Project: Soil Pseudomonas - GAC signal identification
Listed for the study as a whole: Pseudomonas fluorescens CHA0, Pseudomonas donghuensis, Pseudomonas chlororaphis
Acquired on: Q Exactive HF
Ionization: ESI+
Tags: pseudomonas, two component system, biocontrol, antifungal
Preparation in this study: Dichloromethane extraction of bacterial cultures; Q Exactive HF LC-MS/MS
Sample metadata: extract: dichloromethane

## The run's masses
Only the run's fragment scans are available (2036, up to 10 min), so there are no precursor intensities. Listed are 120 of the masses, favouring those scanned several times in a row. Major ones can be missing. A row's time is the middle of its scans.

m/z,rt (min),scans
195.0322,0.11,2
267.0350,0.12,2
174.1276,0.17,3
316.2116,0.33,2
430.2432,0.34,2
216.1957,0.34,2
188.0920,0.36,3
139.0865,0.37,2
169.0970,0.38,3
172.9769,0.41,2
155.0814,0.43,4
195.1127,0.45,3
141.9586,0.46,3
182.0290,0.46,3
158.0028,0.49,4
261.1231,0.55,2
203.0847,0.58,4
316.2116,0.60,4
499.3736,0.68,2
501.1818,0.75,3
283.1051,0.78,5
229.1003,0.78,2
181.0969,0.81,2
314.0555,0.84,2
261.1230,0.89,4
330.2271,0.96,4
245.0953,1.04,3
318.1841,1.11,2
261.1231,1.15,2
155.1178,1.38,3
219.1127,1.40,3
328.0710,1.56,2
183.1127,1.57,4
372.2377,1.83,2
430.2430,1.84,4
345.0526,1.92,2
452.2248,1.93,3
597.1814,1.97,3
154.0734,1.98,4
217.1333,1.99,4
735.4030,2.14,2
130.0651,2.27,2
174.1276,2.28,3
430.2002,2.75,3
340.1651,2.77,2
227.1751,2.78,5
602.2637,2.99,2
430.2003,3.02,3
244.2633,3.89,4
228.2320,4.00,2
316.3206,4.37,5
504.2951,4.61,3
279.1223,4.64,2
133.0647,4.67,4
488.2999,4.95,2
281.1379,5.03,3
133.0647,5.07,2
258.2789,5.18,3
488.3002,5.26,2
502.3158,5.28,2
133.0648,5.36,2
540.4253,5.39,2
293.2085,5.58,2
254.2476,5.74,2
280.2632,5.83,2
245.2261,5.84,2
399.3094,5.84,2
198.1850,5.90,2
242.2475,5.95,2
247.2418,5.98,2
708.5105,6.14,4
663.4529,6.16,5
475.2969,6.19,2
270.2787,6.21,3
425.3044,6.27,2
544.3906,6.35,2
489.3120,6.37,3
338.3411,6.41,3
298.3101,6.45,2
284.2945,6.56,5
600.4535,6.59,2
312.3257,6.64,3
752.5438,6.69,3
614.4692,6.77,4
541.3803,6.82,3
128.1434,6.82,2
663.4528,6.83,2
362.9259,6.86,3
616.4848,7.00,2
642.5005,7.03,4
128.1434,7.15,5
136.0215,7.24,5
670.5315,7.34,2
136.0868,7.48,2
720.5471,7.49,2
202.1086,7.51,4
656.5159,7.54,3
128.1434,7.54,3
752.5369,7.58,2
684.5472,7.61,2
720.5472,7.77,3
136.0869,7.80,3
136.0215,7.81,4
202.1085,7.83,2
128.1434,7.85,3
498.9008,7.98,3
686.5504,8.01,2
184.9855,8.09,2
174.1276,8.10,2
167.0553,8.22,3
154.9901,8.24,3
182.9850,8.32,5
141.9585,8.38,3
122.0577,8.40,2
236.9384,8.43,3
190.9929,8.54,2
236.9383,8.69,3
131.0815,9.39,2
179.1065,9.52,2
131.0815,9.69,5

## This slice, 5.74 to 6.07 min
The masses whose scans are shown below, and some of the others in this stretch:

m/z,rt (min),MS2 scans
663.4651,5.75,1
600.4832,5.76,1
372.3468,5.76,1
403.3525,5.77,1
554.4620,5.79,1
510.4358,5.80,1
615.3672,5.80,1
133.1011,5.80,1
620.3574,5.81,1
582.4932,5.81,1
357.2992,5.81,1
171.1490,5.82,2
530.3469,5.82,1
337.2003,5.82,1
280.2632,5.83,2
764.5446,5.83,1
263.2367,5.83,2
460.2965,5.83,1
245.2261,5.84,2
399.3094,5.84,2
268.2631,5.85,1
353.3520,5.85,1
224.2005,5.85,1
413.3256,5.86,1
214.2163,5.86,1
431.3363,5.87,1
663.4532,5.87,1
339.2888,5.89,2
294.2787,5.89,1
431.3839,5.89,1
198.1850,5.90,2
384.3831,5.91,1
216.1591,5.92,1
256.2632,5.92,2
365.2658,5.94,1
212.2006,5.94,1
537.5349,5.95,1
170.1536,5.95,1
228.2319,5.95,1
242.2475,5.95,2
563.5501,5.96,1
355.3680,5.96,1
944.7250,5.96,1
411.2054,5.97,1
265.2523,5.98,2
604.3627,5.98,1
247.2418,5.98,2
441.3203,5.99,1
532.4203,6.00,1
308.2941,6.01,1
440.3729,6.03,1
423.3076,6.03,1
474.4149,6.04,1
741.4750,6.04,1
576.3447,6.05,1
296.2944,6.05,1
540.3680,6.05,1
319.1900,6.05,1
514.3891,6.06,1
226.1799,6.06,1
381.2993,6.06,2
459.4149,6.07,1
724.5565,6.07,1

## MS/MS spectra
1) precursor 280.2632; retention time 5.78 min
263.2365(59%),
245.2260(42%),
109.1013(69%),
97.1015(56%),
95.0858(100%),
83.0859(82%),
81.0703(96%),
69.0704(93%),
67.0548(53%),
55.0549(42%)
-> Tentatively the lipid FA 18:2 amide (C18H33NO, [M+H]+).
Peak formulas, by exact mass:
- 55.0549 C4H7+
- 67.0548 C5H7+
- 69.0704 C5H9+
- 81.0703 C6H9+
- 83.0859 C6H11+
- 95.0858 C7H11+
- 97.1015 C7H13+
- 109.1013 C8H13+
- 245.2260 C18H29+ (loss of H2O + NH3)
- 263.2365 C18H31O+ (loss of NH3)

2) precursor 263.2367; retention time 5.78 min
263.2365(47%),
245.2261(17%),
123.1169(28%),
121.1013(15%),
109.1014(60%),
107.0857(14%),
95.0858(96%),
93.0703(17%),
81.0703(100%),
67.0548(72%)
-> Elutes with scan 1, and together they fit one molecule, C18H33NO, as [M+H]+ there and [M+H-NH3]+ here. The ion is then C18H31O+.
Peak formulas, by exact mass:
- 67.0548 C5H7+
- 81.0703 C6H9+
- 93.0703 C7H9+
- 95.0858 C7H11+
- 107.0857 C8H11+
- 109.1014 C8H13+
- 121.1013 C9H13+
- 123.1169 C9H15+
- 245.2261 C18H29+ (loss of H2O)
- 263.2365 precursor

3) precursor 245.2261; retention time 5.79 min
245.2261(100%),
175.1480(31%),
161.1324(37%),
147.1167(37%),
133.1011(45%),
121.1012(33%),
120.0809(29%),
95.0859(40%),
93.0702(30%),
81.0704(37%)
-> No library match. No confident formula. Fragments with one fitting formula: 161.1324 C12H17+, 147.1167 C11H15+, 133.1011 C10H13+, 121.1012 C9H13+, 95.0859 C7H11+, 93.0702 C7H9+, 81.0704 C6H9+.

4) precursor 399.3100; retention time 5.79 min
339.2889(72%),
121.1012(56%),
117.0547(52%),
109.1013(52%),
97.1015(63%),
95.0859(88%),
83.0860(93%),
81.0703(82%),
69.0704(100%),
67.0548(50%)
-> Tentative composition C23H43O5+.
Peak formulas, by exact mass:
- 67.0548 C5H7+
- 69.0704 C5H9+
- 81.0703 C6H9+
- 83.0860 C6H11+
- 95.0859 C7H11+
- 97.1015 C7H13+
- 109.1013 C8H13+
- 117.0547 C5H9O3+
- 121.1012 C9H13+

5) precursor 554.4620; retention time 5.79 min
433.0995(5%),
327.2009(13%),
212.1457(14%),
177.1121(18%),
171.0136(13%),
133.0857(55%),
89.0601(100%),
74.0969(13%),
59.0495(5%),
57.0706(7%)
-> Ion C29H64NO8+, likely [M+NH4]+ of C29H60O8; structure open.
Peak formulas, by exact mass:
- 57.0706 C4H9+
- 59.0495 C3H7O+
- 327.2009 C14H31O8+
Ranked candidates for C29H60O8 [M+NH4]+:
- CCCCCCCCCCCCCCCOCCOCCOCCOCCOCCOCCOCCO (24%)
- CCCCCCCCCCCCCC(C)OCCOCCOCCOCCOCCOCCOCCO (in silico) (6%)
- not listed (70%)

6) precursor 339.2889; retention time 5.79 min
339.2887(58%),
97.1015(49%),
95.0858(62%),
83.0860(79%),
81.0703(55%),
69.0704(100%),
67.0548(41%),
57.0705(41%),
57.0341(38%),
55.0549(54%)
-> Composition C21H39O3+; not identified further. Class: Glycerolipids.
Peak formulas, by exact mass:
- 55.0549 C4H7+
- 57.0341 C3H5O+
- 57.0705 C4H9+
- 67.0548 C5H7+
- 69.0704 C5H9+
- 81.0703 C6H9+
- 83.0860 C6H11+
- 95.0858 C7H11+
- 97.1015 C7H13+
- 339.2887 precursor

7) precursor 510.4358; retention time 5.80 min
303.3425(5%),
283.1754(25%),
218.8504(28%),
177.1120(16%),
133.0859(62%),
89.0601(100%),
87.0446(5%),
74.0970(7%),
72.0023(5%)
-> Ion C27H60NO7+, likely [M+NH4]+ of C27H56O7; structure open.
Peak formulas, by exact mass:
- 87.0446 C4H7O2+
- 283.1754 C12H27O7+
Ranked candidates for C27H56O7 [M+NH4]+:
- CCCCCCCCCCCCCCCOCCOCCOCCOCCOCCOCCO (36%)
- CCCCCCCCCCCCCC(C)OCCOCCOCCOCCOCCOCCO (in silico) (7%)
- not listed (57%)

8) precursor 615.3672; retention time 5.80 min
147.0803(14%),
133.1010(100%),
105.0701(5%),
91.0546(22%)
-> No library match. Tentative formulas, best first: C39H51O6+ 0.84. If right, neutral C39H50O6, [M+H]+. If C39H51O6+: fragments: 147.0803 C10H11O+, 133.1010 C10H13+, 105.0701 C8H9+, 91.0546 C7H7+.

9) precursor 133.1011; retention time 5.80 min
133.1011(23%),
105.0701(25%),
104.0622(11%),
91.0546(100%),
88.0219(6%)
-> Composition C10H13+; not identified further.
Peak formulas, by exact mass:
- 91.0546 C7H7+ (loss of C3H6)
- 104.0622 C8H8+•
- 105.0701 C8H9+ (loss of C2H4)
- 133.1011 precursor

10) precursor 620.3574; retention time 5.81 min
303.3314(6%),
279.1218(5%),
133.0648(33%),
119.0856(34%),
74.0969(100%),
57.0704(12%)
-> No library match. No confident formula. Fragments with one fitting formula: 133.0648 C9H9O+, 119.0856 C9H11+, 74.0969 C4H12N+, 57.0704 C4H9+.

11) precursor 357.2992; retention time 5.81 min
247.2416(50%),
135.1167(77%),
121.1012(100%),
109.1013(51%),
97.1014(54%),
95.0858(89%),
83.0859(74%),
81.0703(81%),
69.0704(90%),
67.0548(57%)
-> Tentatively the lipid MG 18:1 (C21H40O4, [M+H]+).
Peak formulas, by exact mass:
- 67.0548 C5H7+
- 69.0704 C5H9+
- 81.0703 C6H9+
- 83.0859 C6H11+
- 95.0858 C7H11+
- 97.1014 C7H13+
- 109.1013 C8H13+
- 121.1012 C9H13+
- 135.1167 C10H15+
- 247.2416 C18H31+

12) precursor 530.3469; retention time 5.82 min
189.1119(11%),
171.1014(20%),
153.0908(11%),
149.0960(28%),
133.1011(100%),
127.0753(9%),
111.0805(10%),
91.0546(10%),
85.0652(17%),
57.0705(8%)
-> Ion C31H48NO6+, likely [M+NH4]+ of C31H44O6; structure open. Class: Benzene and substituted derivatives.
Peak formulas, by exact mass:
- 57.0705 C4H9+
- 85.0652 C5H9O+
- 91.0546 C7H7+
- 111.0805 C7H11O+
- 127.0753 C7H11O2+
- 133.1011 C10H13+
- 149.0960 C10H13O+
- 153.0908 C9H13O2+
- 171.1014 C9H15O3+
- 189.1119 C9H17O4+

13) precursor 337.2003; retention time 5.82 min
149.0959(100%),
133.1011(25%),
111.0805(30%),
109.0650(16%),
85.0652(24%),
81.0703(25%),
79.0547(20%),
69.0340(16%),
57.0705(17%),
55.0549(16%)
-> Ion C19H29O5+, likely [M+H]+ of C19H28O5; structure open.
Peak formulas, by exact mass:
- 55.0549 C4H7+
- 57.0705 C4H9+
- 69.0340 C4H5O+
- 79.0547 C6H7+
- 81.0703 C6H9+
- 85.0652 C5H9O+
- 109.0650 C7H9O+
- 111.0805 C7H11O+
- 133.1011 C10H13+
- 149.0959 C10H13O+

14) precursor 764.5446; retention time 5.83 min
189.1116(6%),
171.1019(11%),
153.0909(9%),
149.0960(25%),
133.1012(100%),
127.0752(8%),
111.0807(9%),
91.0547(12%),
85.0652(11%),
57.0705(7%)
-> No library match. No confident formula. Fragments with one fitting formula: 171.1019 C9H15O3+, 149.0960 C10H13O+, 133.1012 C10H13+, 127.0752 C7H11O2+, 111.0807 C7H11O+, 91.0547 C7H7+, 85.0652 C5H9O+.

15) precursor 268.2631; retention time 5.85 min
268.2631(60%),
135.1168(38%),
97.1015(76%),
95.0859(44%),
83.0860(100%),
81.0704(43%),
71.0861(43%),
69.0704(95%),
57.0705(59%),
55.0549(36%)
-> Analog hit: FA 18:1 amide | [M+H]+ | delta -14.0157 | -CH2. Likely C17H33NO, observed as [M+H]+. Probably one CH2 fewer (demethylated form or lower homolog); the site is not known.
Peak formulas, by exact mass:
- 55.0549 C4H7+
- 57.0705 C4H9+
- 69.0704 C5H9+
- 71.0861 C5H11+
- 81.0704 C6H9+
- 83.0860 C6H11+
- 95.0859 C7H11+
- 97.1015 C7H13+
- 135.1168 C10H15+
- 268.2631 precursor

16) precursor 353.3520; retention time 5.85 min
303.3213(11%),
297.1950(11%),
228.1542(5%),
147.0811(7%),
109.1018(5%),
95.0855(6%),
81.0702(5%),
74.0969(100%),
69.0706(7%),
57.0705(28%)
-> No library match. Tentative formulas, best first: C22H45N2O+ 0.60. If right, neutral C22H44N2O, [M+H]+. If C22H45N2O+: fragments: 109.1018 C8H13+, 95.0855 C7H11+, 81.0702 C6H9+, 74.0969 C4H12N+, 69.0706 C5H9+, 57.0705 C4H9+.

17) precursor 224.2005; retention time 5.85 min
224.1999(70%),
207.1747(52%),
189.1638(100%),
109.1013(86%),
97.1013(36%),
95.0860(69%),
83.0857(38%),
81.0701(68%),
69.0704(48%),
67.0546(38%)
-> Composition C14H26NO+; not identified further.
Peak formulas, by exact mass:
- 67.0546 C5H7+
- 69.0704 C5H9+
- 81.0701 C6H9+
- 83.0857 C6H11+
- 95.0860 C7H11+
- 97.1013 C7H13+
- 109.1013 C8H13+
- 189.1638 C14H21+ (loss of H2O + NH3)
- 207.1747 C14H23O+ (loss of NH3)
- 224.1999 precursor

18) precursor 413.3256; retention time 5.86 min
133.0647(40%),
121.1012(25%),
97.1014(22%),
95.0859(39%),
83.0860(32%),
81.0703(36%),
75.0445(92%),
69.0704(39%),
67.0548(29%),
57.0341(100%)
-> Ion C24H45O5+, likely [M+H]+ of C24H44O5; structure open.
Peak formulas, by exact mass:
- 57.0341 C3H5O+
- 67.0548 C5H7+
- 69.0704 C5H9+
- 75.0445 C3H7O2+
- 81.0703 C6H9+
- 83.0860 C6H11+
- 95.0859 C7H11+
- 97.1014 C7H13+
- 121.1012 C9H13+
- 133.0647 C9H9O+

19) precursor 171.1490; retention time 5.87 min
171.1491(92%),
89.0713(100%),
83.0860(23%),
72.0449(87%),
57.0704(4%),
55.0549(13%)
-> Ion C9H19N2O+, likely [M+H]+ of C9H18N2O; structure open.
Peak formulas, by exact mass:
- 55.0549 C4H7+
- 57.0704 C4H9+
- 72.0449 C3H6NO+ (loss of C6H13N)
- 83.0860 C6H11+ (loss of C3H8N2O)
- 89.0713 C3H9N2O+ (loss of C6H10)
- 171.1491 precursor
Ranked candidates for C9H18N2O [M+H]+:
- 3-Cyclohexyl-1,1-dimethylurea, CN(C)C(=O)NC1CCCCC1 (28%)
- not listed (72%)

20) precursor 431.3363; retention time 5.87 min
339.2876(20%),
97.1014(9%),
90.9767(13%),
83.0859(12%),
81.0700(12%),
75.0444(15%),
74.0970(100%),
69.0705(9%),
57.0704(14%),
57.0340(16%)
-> Composition C24H47O6+; not identified further. This ion alone may not settle the call. Much of the strong signal is not assigned to this ion.

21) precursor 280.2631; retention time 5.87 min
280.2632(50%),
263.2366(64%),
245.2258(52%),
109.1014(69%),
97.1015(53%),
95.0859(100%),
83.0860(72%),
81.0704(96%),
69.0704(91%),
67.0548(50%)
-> Tentatively the lipid FA 18:2 amide (C18H33NO, [M+H]+).
Peak formulas, by exact mass:
- 67.0548 C5H7+
- 69.0704 C5H9+
- 81.0704 C6H9+
- 83.0860 C6H11+
- 95.0859 C7H11+
- 97.1015 C7H13+
- 109.1014 C8H13+
- 245.2258 C18H29+ (loss of H2O + NH3)
- 263.2366 C18H31O+ (loss of NH3)
- 280.2632 precursor

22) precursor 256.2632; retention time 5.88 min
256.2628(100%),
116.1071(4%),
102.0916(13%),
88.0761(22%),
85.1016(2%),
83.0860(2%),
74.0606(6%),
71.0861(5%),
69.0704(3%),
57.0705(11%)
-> Putatively Palmitamide (C16H33NO, [M+H]+): CCCCCCCCCCCCCCCC(N)=O Lipid shorthand: FA 16:0 amide. Chain isomers are possible.
Peak formulas, by exact mass:
- 57.0705 C4H9+
- 69.0704 C5H9+
- 71.0861 C5H11+
- 74.0606 C3H8NO+
- 83.0860 C6H11+
- 85.1016 C6H13+
- 88.0761 C4H10NO+
- 102.0916 C5H12NO+
- 116.1071 C6H14NO+
- 256.2628 precursor

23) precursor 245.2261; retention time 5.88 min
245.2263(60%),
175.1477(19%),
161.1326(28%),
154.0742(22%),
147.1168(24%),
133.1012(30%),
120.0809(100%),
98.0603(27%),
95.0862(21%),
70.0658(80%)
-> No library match. No confident formula. Fragments with one fitting formula: 161.1326 C12H17+, 147.1168 C11H15+, 133.1012 C10H13+.

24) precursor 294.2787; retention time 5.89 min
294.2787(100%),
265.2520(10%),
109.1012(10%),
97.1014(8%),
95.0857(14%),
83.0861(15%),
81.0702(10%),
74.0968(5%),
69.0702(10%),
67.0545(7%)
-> Composition C19H36NO+; not identified further.
Peak formulas, by exact mass:
- 67.0545 C5H7+
- 69.0702 C5H9+
- 74.0968 C4H12N+
- 81.0702 C6H9+
- 83.0861 C6H11+
- 95.0857 C7H11+
- 97.1014 C7H13+
- 109.1012 C8H13+
- 294.2787 precursor

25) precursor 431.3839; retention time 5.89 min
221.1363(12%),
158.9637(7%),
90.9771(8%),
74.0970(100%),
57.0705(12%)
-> Tentative composition C24H51N2O4+.
Peak formulas, by exact mass:
- 57.0705 C4H9+
- 74.0970 C4H12N+

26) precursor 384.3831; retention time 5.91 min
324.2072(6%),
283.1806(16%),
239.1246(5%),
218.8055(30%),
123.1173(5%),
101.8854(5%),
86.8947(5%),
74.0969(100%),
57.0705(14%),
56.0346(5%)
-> Composition C24H50NO2+; not identified further.
Peak formulas, by exact mass:
- 57.0705 C4H9+
- 74.0969 C4H12N+
- 123.1173 C9H15+

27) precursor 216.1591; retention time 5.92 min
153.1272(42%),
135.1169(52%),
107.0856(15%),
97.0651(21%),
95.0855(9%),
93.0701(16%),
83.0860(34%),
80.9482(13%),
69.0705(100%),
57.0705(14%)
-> Ion C11H22NO3+, likely [M+NH4]+ of C11H18O3; structure open.
Peak formulas, by exact mass:
- 57.0705 C4H9+
- 69.0705 C5H9+
- 83.0860 C6H11+
- 93.0701 C7H9+
- 95.0855 C7H11+
- 97.0651 C6H9O+
- 107.0856 C8H11+
- 135.1169 C10H15+
- 153.1272 C10H17O+ (loss of CH5NO2)

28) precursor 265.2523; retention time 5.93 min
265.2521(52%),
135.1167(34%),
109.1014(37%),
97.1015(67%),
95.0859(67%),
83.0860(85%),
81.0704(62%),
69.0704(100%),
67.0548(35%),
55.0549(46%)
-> Composition C18H33O+; not identified further. Class: Fatty Acyls.
Peak formulas, by exact mass:
- 55.0549 C4H7+
- 67.0548 C5H7+
- 69.0704 C5H9+
- 81.0704 C6H9+
- 83.0860 C6H11+
- 95.0859 C7H11+
- 97.1015 C7H13+
- 109.1014 C8H13+
- 135.1167 C10H15+
- 265.2521 precursor

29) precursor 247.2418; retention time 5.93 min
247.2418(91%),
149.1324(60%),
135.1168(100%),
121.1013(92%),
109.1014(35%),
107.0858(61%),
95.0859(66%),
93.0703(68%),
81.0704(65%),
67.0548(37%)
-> Composition C18H31+; not identified further.
Peak formulas, by exact mass:
- 67.0548 C5H7+
- 81.0704 C6H9+
- 93.0703 C7H9+
- 95.0859 C7H11+
- 107.0858 C8H11+
- 109.1014 C8H13+
- 121.1013 C9H13+
- 135.1168 C10H15+
- 149.1324 C11H17+ (loss of C7H14)
- 247.2418 precursor

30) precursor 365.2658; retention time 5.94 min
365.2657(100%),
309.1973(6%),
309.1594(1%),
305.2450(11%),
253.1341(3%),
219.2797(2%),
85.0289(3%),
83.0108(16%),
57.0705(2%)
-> [M+Na]+ of C20H38O4; a weak lead is 9-acetyloxyoctadecanoic acid, CCCCCCCCCC(CCCCCCCC(=O)O)OC(C)=O or something close to it.
Peak formulas, by exact mass:
- 57.0705 C4H9+
- 83.0108 C2H4NaO2+
- 85.0289 C4H5O2+
- 305.2450 C18H34NaO2+ (loss of C2H4O2)
- 365.2657 precursor
Ranked candidates for C20H38O4 [M+Na]+:
- 9-acetyloxyoctadecanoic acid, CCCCCCCCCC(CCCCCCCC(=O)O)OC(C)=O (10%)
- 10-acetyloxyoctadecanoic acid, CCCCCCCCC(CCCCCCCCC(=O)O)OC(C)=O (10%)
- 8-acetyloxyoctadecanoic acid, CCCCCCCCCCC(CCCCCCC(=O)O)OC(C)=O (8%)
- 12-acetyloxyoctadecanoic acid, CCCCCCC(CCCCCCCCCCC(=O)O)OC(C)=O (3%)
- 7-acetyloxyoctadecanoic acid, CCCCCCCCCCCC(CCCCCC(=O)O)OC(C)=O (3%)
- not listed (66%)

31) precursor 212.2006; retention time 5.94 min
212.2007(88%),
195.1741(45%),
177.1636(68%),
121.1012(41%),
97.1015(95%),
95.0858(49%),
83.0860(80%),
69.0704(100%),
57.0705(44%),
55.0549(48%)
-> Composition C13H26NO+; not identified further.
Peak formulas, by exact mass:
- 55.0549 C4H7+
- 57.0705 C4H9+
- 69.0704 C5H9+
- 83.0860 C6H11+
- 95.0858 C7H11+
- 97.1015 C7H13+
- 177.1636 C13H21+ (loss of H2O + NH3)
- 195.1741 C13H23O+ (loss of NH3)
- 212.2007 precursor

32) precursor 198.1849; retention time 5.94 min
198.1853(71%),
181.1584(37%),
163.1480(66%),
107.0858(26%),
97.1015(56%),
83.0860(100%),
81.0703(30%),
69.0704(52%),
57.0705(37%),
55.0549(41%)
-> Composition C12H24NO+; not identified further. Class: Fatty Acyls.
Peak formulas, by exact mass:
- 55.0549 C4H7+
- 57.0705 C4H9+
- 69.0704 C5H9+
- 81.0703 C6H9+
- 83.0860 C6H11+
- 97.1015 C7H13+
- 107.0858 C8H11+
- 163.1480 C12H19+ (loss of H2O + NH3)
- 181.1584 C12H21O+ (loss of NH3)
- 198.1853 precursor
Ranked candidates for C12H25NO2 [M+H-H2O]+:
- 3-hydroxydodecanamide, CCCCCCCCCC(O)CC(N)=O (7%)
- CCCCCCC(O)CCCCC(N)=O (in silico) (3%)
- not listed (90%)

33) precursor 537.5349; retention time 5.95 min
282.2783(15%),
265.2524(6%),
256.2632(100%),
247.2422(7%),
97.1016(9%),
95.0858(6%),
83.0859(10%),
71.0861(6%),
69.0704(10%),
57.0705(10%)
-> Composition C34H69N2O2+; not identified further. Class: Fatty Acyls.
Peak formulas, by exact mass:
- 57.0705 C4H9+
- 69.0704 C5H9+
- 71.0861 C5H11+
- 83.0859 C6H11+
- 95.0858 C7H11+
- 97.1016 C7H13+
- 247.2422 C18H31+
- 256.2632 C16H34NO+
- 265.2524 C18H33O+

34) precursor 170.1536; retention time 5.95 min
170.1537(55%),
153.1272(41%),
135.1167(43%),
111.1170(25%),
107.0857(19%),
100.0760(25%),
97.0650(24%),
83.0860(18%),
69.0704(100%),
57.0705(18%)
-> Composition C10H20NO+; not identified further.
Peak formulas, by exact mass:
- 57.0705 C4H9+
- 69.0704 C5H9+
- 83.0860 C6H11+ (loss of C4H9NO)
- 97.0650 C6H9O+ (loss of C4H11N)
- 100.0760 C5H10NO+ (loss of C5H10)
- 107.0857 C8H11+
- 111.1170 C8H15+ (loss of C2H5NO)
- 135.1167 C10H15+ (loss of H2O + NH3)
- 153.1272 C10H17O+ (loss of NH3)
- 170.1537 precursor

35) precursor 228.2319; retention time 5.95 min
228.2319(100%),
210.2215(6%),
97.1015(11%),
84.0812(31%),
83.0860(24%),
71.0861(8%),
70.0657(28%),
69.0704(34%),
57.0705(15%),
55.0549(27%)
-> Ion C14H30NO+, likely [M+H]+ of C14H29NO; structure open.
Peak formulas, by exact mass:
- 55.0549 C4H7+
- 57.0705 C4H9+
- 69.0704 C5H9+
- 70.0657 C4H8N+
- 71.0861 C5H11+
- 83.0860 C6H11+
- 84.0812 C5H10N+
- 97.1015 C7H13+
- 210.2215 C14H28N+ (loss of H2O)
- 228.2319 precursor

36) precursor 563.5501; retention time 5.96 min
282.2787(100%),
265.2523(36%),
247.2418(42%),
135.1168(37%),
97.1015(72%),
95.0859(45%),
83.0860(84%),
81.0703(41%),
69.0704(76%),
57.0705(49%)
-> Composition C36H71N2O2+; not identified further. Class: Fatty Acyls.
Peak formulas, by exact mass:
- 57.0705 C4H9+
- 69.0704 C5H9+
- 81.0703 C6H9+
- 83.0860 C6H11+
- 95.0859 C7H11+
- 97.1015 C7H13+
- 135.1168 C10H15+
- 247.2418 C18H31+
- 265.2523 C18H33O+
- 282.2787 C18H36NO+

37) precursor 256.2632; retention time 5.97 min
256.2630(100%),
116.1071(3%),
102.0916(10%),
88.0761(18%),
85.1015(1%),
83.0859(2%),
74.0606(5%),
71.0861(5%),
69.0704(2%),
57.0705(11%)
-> Likely Palmitamide, CCCCCCCCCCCCCCCC(N)=O or a close isomer (C16H33NO, [M+H]+). Class: Fatty Acyls.
Peak formulas, by exact mass:
- 57.0705 C4H9+
- 69.0704 C5H9+
- 71.0861 C5H11+
- 74.0606 C3H8NO+
- 83.0859 C6H11+
- 85.1015 C6H13+
- 88.0761 C4H10NO+
- 102.0916 C5H12NO+
- 116.1071 C6H14NO+
- 256.2630 precursor

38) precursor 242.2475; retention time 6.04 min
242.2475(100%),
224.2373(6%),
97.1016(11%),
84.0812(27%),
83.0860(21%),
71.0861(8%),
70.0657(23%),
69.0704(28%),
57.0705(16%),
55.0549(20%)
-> Ion C15H32NO+, likely [M+H]+ of C15H31NO; structure open.
Peak formulas, by exact mass:
- 55.0549 C4H7+
- 57.0705 C4H9+
- 69.0704 C5H9+
- 70.0657 C4H8N+
- 71.0861 C5H11+
- 83.0860 C6H11+
- 84.0812 C5H10N+
- 97.1016 C7H13+
- 224.2373 C15H30N+ (loss of H2O)
- 242.2475 precursor

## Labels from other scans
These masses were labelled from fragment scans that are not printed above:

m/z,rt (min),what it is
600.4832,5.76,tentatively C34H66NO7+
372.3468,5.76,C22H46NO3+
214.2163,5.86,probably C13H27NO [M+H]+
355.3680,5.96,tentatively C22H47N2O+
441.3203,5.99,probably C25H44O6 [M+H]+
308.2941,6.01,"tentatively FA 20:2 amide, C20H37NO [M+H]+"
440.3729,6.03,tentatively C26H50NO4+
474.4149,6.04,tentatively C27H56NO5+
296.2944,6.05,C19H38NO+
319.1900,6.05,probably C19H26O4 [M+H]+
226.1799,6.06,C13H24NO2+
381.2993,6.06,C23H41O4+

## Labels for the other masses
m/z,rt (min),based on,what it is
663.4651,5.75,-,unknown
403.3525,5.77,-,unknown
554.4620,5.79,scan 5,probably C29H60O8 [M+NH4]+
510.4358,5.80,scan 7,probably C27H56O7 [M+NH4]+
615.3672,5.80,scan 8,unknown
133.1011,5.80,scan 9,C10H13+
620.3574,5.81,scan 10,unknown
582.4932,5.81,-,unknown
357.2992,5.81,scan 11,"tentatively MG 18:1, C21H40O4 [M+H]+"
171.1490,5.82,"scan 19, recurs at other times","probably C9H18N2O [M+H]+ (perhaps background, or a peak's tail)"
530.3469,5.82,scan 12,probably C31H44O6 [M+NH4]+
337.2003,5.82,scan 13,probably C19H28O5 [M+H]+
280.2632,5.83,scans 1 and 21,"tentatively FA 18:2 amide, C18H33NO [M+H]+"
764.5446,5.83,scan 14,unknown
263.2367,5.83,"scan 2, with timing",probably [M+H-NH3]+ of the molecule that gives 280.2632 (tentatively FA 18:2 amide)
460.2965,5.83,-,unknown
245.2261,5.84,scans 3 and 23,unknown
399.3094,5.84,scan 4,tentatively C23H43O5+
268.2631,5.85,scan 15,probably C17H33NO [M+H]+
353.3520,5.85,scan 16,unknown
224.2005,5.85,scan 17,C14H26NO+
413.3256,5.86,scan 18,probably C24H44O5 [M+H]+
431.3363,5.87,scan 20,probably C24H47O6+ (the spectrum may be mixed)
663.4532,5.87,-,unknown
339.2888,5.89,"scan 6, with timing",probably [M+H-H2O]+ of the molecule that gives 357.2992 (tentatively MG 18:1)
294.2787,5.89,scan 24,C19H36NO+
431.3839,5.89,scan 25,tentatively C24H51N2O4+
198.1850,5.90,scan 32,C12H24NO+
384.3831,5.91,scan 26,C24H50NO2+
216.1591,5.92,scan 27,probably C11H18O3 [M+NH4]+
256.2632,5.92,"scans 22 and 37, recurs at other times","putatively Palmitamide or an isomer, C16H33NO [M+H]+, usually a lab contaminant (perhaps background, or a peak's tail)"
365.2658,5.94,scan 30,"tentatively 9-acetyloxyoctadecanoic acid or an isomer, C20H38O4 [M+Na]+"
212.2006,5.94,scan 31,C13H26NO+
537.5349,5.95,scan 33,C34H69N2O2+
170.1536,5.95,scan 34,C10H20NO+
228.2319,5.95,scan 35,probably C14H29NO [M+H]+
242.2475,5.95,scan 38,probably C15H31NO [M+H]+
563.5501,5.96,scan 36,C36H71N2O2+
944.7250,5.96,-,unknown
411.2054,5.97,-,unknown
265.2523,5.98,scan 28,C18H33O+
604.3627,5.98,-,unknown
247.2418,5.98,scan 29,C18H31+
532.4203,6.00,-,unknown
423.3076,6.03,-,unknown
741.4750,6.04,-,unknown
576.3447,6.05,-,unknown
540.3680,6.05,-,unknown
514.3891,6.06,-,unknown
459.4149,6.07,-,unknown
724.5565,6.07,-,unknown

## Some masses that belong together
- At 5.81 min, 2 masses probably come from one molecule, tentatively MG 18:1 (C21H40O4): 357.2992 [M+H]+ and 339.2888 [M+H-H2O]+.
- At 5.83 min, 2 masses probably come from one molecule, tentatively FA 18:2 amide (C18H33NO): 280.2632 [M+H]+ and 263.2367 [M+H-NH3]+.